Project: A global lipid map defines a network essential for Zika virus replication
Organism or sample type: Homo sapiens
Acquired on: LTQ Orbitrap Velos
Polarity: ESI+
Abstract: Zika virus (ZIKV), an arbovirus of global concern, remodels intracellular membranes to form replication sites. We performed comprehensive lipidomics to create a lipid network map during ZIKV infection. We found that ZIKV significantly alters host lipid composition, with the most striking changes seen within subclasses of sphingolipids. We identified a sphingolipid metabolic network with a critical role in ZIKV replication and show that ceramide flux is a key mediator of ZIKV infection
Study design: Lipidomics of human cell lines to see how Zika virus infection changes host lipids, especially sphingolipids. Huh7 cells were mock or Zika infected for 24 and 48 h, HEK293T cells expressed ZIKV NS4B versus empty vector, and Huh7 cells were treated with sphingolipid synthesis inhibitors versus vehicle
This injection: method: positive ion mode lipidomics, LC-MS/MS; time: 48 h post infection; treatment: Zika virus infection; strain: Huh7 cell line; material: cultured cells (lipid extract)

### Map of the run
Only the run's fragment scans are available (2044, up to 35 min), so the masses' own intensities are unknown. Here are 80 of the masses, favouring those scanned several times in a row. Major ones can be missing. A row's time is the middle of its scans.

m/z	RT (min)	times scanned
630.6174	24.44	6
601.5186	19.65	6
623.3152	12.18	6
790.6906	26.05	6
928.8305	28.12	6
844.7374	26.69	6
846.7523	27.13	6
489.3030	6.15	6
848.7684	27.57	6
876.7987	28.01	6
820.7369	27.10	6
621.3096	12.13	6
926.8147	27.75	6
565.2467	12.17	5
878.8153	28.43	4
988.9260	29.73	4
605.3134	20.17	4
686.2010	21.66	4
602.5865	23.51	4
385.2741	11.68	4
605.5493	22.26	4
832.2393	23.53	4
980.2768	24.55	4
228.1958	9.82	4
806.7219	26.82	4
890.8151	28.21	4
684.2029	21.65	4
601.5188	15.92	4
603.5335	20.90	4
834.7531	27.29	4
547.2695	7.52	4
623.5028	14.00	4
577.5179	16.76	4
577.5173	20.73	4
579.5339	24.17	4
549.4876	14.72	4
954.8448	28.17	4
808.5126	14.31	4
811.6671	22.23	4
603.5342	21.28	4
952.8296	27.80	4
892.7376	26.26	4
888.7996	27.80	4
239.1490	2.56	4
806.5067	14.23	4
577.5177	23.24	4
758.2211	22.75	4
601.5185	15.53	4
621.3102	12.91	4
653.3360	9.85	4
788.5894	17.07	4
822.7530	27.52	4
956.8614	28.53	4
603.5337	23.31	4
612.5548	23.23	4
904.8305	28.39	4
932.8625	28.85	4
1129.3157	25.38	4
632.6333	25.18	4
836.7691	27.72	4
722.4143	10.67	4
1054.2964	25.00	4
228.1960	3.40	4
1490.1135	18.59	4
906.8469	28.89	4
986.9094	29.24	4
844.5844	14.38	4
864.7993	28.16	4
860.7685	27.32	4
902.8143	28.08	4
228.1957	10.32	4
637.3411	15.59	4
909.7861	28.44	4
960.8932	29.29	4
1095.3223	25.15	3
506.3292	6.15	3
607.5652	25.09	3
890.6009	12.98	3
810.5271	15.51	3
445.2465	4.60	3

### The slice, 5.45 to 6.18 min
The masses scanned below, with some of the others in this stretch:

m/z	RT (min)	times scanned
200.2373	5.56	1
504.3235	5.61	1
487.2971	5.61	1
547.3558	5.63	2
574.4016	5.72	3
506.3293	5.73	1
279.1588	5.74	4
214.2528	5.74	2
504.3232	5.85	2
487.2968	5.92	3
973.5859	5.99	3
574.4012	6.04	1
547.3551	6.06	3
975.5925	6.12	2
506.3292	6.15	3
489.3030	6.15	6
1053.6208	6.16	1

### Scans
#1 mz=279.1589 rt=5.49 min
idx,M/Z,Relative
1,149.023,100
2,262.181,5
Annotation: Likely formula C16H22O4 ([M+H]+, ion C16H23O4+). Confidence 0.99.
Annotated peaks:
149.023 C8H5O3+

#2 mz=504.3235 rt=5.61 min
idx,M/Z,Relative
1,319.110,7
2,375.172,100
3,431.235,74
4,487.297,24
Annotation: Best ion formula, uncertain: C29H47NO4P+. Confidence 0.59.
Chance of each structure for C29H43O4P [M+NH4]+:
CC(C)(C)c1cc2c(c(C(C)(C)C)c1)OP(=O)(O)Oc1c(cc(C(C)(C)C)cc1C(C)(C)C)C2, p=47%
something else, p=53%
Annotated peaks:
319.110 C17H20O4P+
375.172 C21H28O4P+
431.235 C25H36O4P+ loss of C4H11N
487.297 C29H44O4P+ loss of NH3

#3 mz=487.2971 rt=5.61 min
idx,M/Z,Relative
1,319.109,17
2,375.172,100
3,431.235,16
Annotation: [M+H]+ of C29H43O4P; best candidate, uncertain: CC(C)(C)c1cc2c(c(C(C)(C)C)c1)OP(=O)(O)Oc1c(cc(C(C)(C)C)cc1C(C)(C)C)C2. Confidence 0.54. Class: Organic phosphoric acids and derivatives.
Chance of each structure for C29H43O4P [M+H]+:
CC(C)(C)c1cc2c(c(C(C)(C)C)c1)OP(=O)(O)Oc1c(cc(C(C)(C)C)cc1C(C)(C)C)C2, p=54%
CC(C)(C)c1ccc2c(C(C)(C)C)c1Cc1c(C(C)(C)C)ccc(c1C(C)(C)C)OP(=O)(O)O2, p=4%
COP1(=O)Oc2c(cc(C(C)(C)C)cc2C(C)(C)C)-c2cc(C(C)(C)C)cc(C(C)(C)C)c2O1, p=4%
CC(C)(C)c1cc2c(c(C(C)(C)C)c1)Cc1c(cc(C(C)(C)C)cc1C(C)(C)C)OP(=O)(O)O2, p=4%
something else, p=34%
Annotated peaks:
319.109 C17H20O4P+
375.172 C21H28O4P+
431.235 C25H36O4P+ loss of C4H8

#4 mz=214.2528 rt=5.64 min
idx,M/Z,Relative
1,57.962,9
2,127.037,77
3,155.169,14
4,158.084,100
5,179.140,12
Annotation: Ion formula C14H32N+; adduct and structure open. Much of the strong signal is not assigned to this ion.

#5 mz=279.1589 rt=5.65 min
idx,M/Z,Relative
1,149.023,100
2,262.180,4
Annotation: Likely formula C16H22O4 ([M+H]+, ion C16H23O4+). Confidence 0.88. Class: Benzene and substituted derivatives.
Chance of each structure for C16H22O4 [M+H]+:
Dibutyl phthalate, CCCCOC(=O)c1ccccc1C(=O)OCCCC, p=29%
Diisobutyl phthalate, CC(C)COC(=O)c1ccccc1C(=O)OCC(C)C, p=8%
Octyl hydrogen phthalate, CCCCCCCCOC(=O)c1ccccc1C(=O)O, p=6%
something else, p=57%
Annotated peaks:
149.023 C8H5O3+

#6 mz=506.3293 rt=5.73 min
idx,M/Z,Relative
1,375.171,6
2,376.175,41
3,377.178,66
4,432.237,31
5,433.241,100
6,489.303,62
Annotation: Precursor loses NH3 to 489.303. Tentative formulas, best first: C29H48NO4S+, score 0.44. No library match.

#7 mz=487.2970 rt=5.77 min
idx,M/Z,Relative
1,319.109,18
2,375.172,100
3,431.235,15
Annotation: [M+H]+ of C29H43O4P; best candidate, uncertain: CC(C)(C)c1cc2c(c(C(C)(C)C)c1)OP(=O)(O)Oc1c(cc(C(C)(C)C)cc1C(C)(C)C)C2. Confidence 0.53. Class: Organic phosphoric acids and derivatives.
Chance of each structure for C29H43O4P [M+H]+:
CC(C)(C)c1cc2c(c(C(C)(C)C)c1)OP(=O)(O)Oc1c(cc(C(C)(C)C)cc1C(C)(C)C)C2, p=53%
CC(C)(C)c1ccc2c(C(C)(C)C)c1Cc1c(C(C)(C)C)ccc(c1C(C)(C)C)OP(=O)(O)O2, p=4%
COP1(=O)Oc2c(cc(C(C)(C)C)cc2C(C)(C)C)-c2cc(C(C)(C)C)cc(C(C)(C)C)c2O1, p=4%
CC(C)(C)c1cc2c(c(C(C)(C)C)c1)Cc1c(cc(C(C)(C)C)cc1C(C)(C)C)OP(=O)(O)O2, p=4%
something else, p=35%
Annotated peaks:
319.109 C17H20O4P+
375.172 C21H28O4P+
431.235 C25H36O4P+ loss of C4H8

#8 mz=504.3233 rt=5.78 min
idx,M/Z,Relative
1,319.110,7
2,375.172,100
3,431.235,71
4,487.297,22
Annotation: Best ion formula, uncertain: C29H47NO4P+. Confidence 0.59.
Chance of each structure for C29H43O4P [M+NH4]+:
CC(C)(C)c1cc2c(c(C(C)(C)C)c1)OP(=O)(O)Oc1c(cc(C(C)(C)C)cc1C(C)(C)C)C2, p=47%
something else, p=53%
Annotated peaks:
319.110 C17H20O4P+
375.172 C21H28O4P+
431.235 C25H36O4P+ loss of C4H11N
487.297 C29H44O4P+ loss of NH3

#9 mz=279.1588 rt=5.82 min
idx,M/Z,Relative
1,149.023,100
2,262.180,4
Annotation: Likely formula C16H22O4 ([M+H]+, ion C16H23O4+). Confidence 0.98. Class: Benzene and substituted derivatives.
Annotated peaks:
149.023 C8H5O3+

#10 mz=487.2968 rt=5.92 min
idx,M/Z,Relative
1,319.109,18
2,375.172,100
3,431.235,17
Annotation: [M+H]+ of C29H43O4P; best candidate, uncertain: CC(C)(C)c1cc2c(c(C(C)(C)C)c1)OP(=O)(O)Oc1c(cc(C(C)(C)C)cc1C(C)(C)C)C2. Confidence 0.54.
Chance of each structure for C29H43O4P [M+H]+:
CC(C)(C)c1cc2c(c(C(C)(C)C)c1)OP(=O)(O)Oc1c(cc(C(C)(C)C)cc1C(C)(C)C)C2, p=54%
CC(C)(C)c1ccc2c(C(C)(C)C)c1Cc1c(C(C)(C)C)ccc(c1C(C)(C)C)OP(=O)(O)O2, p=4%
COP1(=O)Oc2c(cc(C(C)(C)C)cc2C(C)(C)C)-c2cc(C(C)(C)C)cc(C(C)(C)C)c2O1, p=4%
CC(C)(C)c1cc2c(c(C(C)(C)C)c1)Cc1c(cc(C(C)(C)C)cc1C(C)(C)C)OP(=O)(O)O2, p=4%
something else, p=34%
Annotated peaks:
319.109 C17H20O4P+
375.172 C21H28O4P+
431.235 C25H36O4P+ loss of C4H8

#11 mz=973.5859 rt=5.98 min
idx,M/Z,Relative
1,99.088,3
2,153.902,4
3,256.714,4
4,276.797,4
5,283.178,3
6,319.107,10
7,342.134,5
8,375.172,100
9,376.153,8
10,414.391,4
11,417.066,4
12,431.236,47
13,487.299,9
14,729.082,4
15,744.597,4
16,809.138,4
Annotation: Best ion formula, uncertain: C58H87O8P2+. Confidence 0.83.
Annotated peaks:
319.107 C10H25O7P2+
375.172 C21H28O4P+

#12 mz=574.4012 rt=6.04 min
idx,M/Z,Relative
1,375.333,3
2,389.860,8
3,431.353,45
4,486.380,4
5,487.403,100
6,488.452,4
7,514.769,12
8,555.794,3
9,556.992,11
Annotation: Tentative formulas, best first: C34H57NO4P+, score 0.09. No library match.

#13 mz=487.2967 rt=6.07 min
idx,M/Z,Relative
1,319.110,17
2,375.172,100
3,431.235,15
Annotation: [M+H]+ of C29H43O4P; best candidate, uncertain: CC(C)(C)c1cc2c(c(C(C)(C)C)c1)OP(=O)(O)Oc1c(cc(C(C)(C)C)cc1C(C)(C)C)C2. Confidence 0.53. Class: Organic phosphoric acids and derivatives.
Chance of each structure for C29H43O4P [M+H]+:
CC(C)(C)c1cc2c(c(C(C)(C)C)c1)OP(=O)(O)Oc1c(cc(C(C)(C)C)cc1C(C)(C)C)C2, p=53%
CC(C)(C)c1ccc2c(C(C)(C)C)c1Cc1c(C(C)(C)C)ccc(c1C(C)(C)C)OP(=O)(O)O2, p=4%
COP1(=O)Oc2c(cc(C(C)(C)C)cc2C(C)(C)C)-c2cc(C(C)(C)C)cc(C(C)(C)C)c2O1, p=4%
CC(C)(C)c1cc2c(c(C(C)(C)C)c1)Cc1c(cc(C(C)(C)C)cc1C(C)(C)C)OP(=O)(O)O2, p=4%
something else, p=35%
Annotated peaks:
319.110 C17H20O4P+
375.172 C21H28O4P+
431.235 C25H36O4P+ loss of C4H8

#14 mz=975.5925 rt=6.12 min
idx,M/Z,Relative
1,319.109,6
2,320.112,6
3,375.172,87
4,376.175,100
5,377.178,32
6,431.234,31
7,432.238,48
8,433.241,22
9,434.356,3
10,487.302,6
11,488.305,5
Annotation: Best ion formula, uncertain: C58H87O8P2+. The selected precursor is its M+2 isotope peak.

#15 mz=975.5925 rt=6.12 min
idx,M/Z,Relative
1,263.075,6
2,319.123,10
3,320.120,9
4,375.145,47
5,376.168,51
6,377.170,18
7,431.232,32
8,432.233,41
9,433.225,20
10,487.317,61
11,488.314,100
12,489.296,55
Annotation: Best ion formula, uncertain: C58H87O8P2+. The selected precursor is its M+2 isotope peak.

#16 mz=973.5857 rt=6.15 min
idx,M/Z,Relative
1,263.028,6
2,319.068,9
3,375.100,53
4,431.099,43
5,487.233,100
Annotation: Best ion formula, uncertain: C58H87O8P2+. A better scan would help confirm this.

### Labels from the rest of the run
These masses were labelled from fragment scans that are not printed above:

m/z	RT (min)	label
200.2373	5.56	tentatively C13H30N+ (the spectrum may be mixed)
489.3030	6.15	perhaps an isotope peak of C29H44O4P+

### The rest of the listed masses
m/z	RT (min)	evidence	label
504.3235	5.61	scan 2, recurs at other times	tentatively C29H47NO4P+ (perhaps background, or a peak's tail)
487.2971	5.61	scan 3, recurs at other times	tentatively CC(C)(C)c1cc2c(c(C(C)(C)C)c1)OP(=O)(O)Oc1c(cc(C(C)(C)C)cc1C(C)(C)C)C2, C29H43O4P [M+H]+, usually a lab contaminant (perhaps background, or a peak's tail)
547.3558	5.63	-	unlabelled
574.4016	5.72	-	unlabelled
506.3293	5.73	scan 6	unlabelled
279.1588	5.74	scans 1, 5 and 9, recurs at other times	probably C16H22O4 [M+H]+ (perhaps background, or a peak's tail)
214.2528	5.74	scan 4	probably C14H32N+ (the spectrum may be mixed)
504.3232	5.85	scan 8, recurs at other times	tentatively C29H47NO4P+ (perhaps background, or a peak's tail)
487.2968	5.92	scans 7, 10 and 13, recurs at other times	tentatively CC(C)(C)c1cc2c(c(C(C)(C)C)c1)OP(=O)(O)Oc1c(cc(C(C)(C)C)cc1C(C)(C)C)C2, C29H43O4P [M+H]+, usually a lab contaminant (perhaps background, or a peak's tail)
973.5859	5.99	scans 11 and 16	tentatively C58H87O8P2+
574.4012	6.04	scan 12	unlabelled
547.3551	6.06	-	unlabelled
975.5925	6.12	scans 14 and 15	perhaps an isotope peak of C58H87O8P2+
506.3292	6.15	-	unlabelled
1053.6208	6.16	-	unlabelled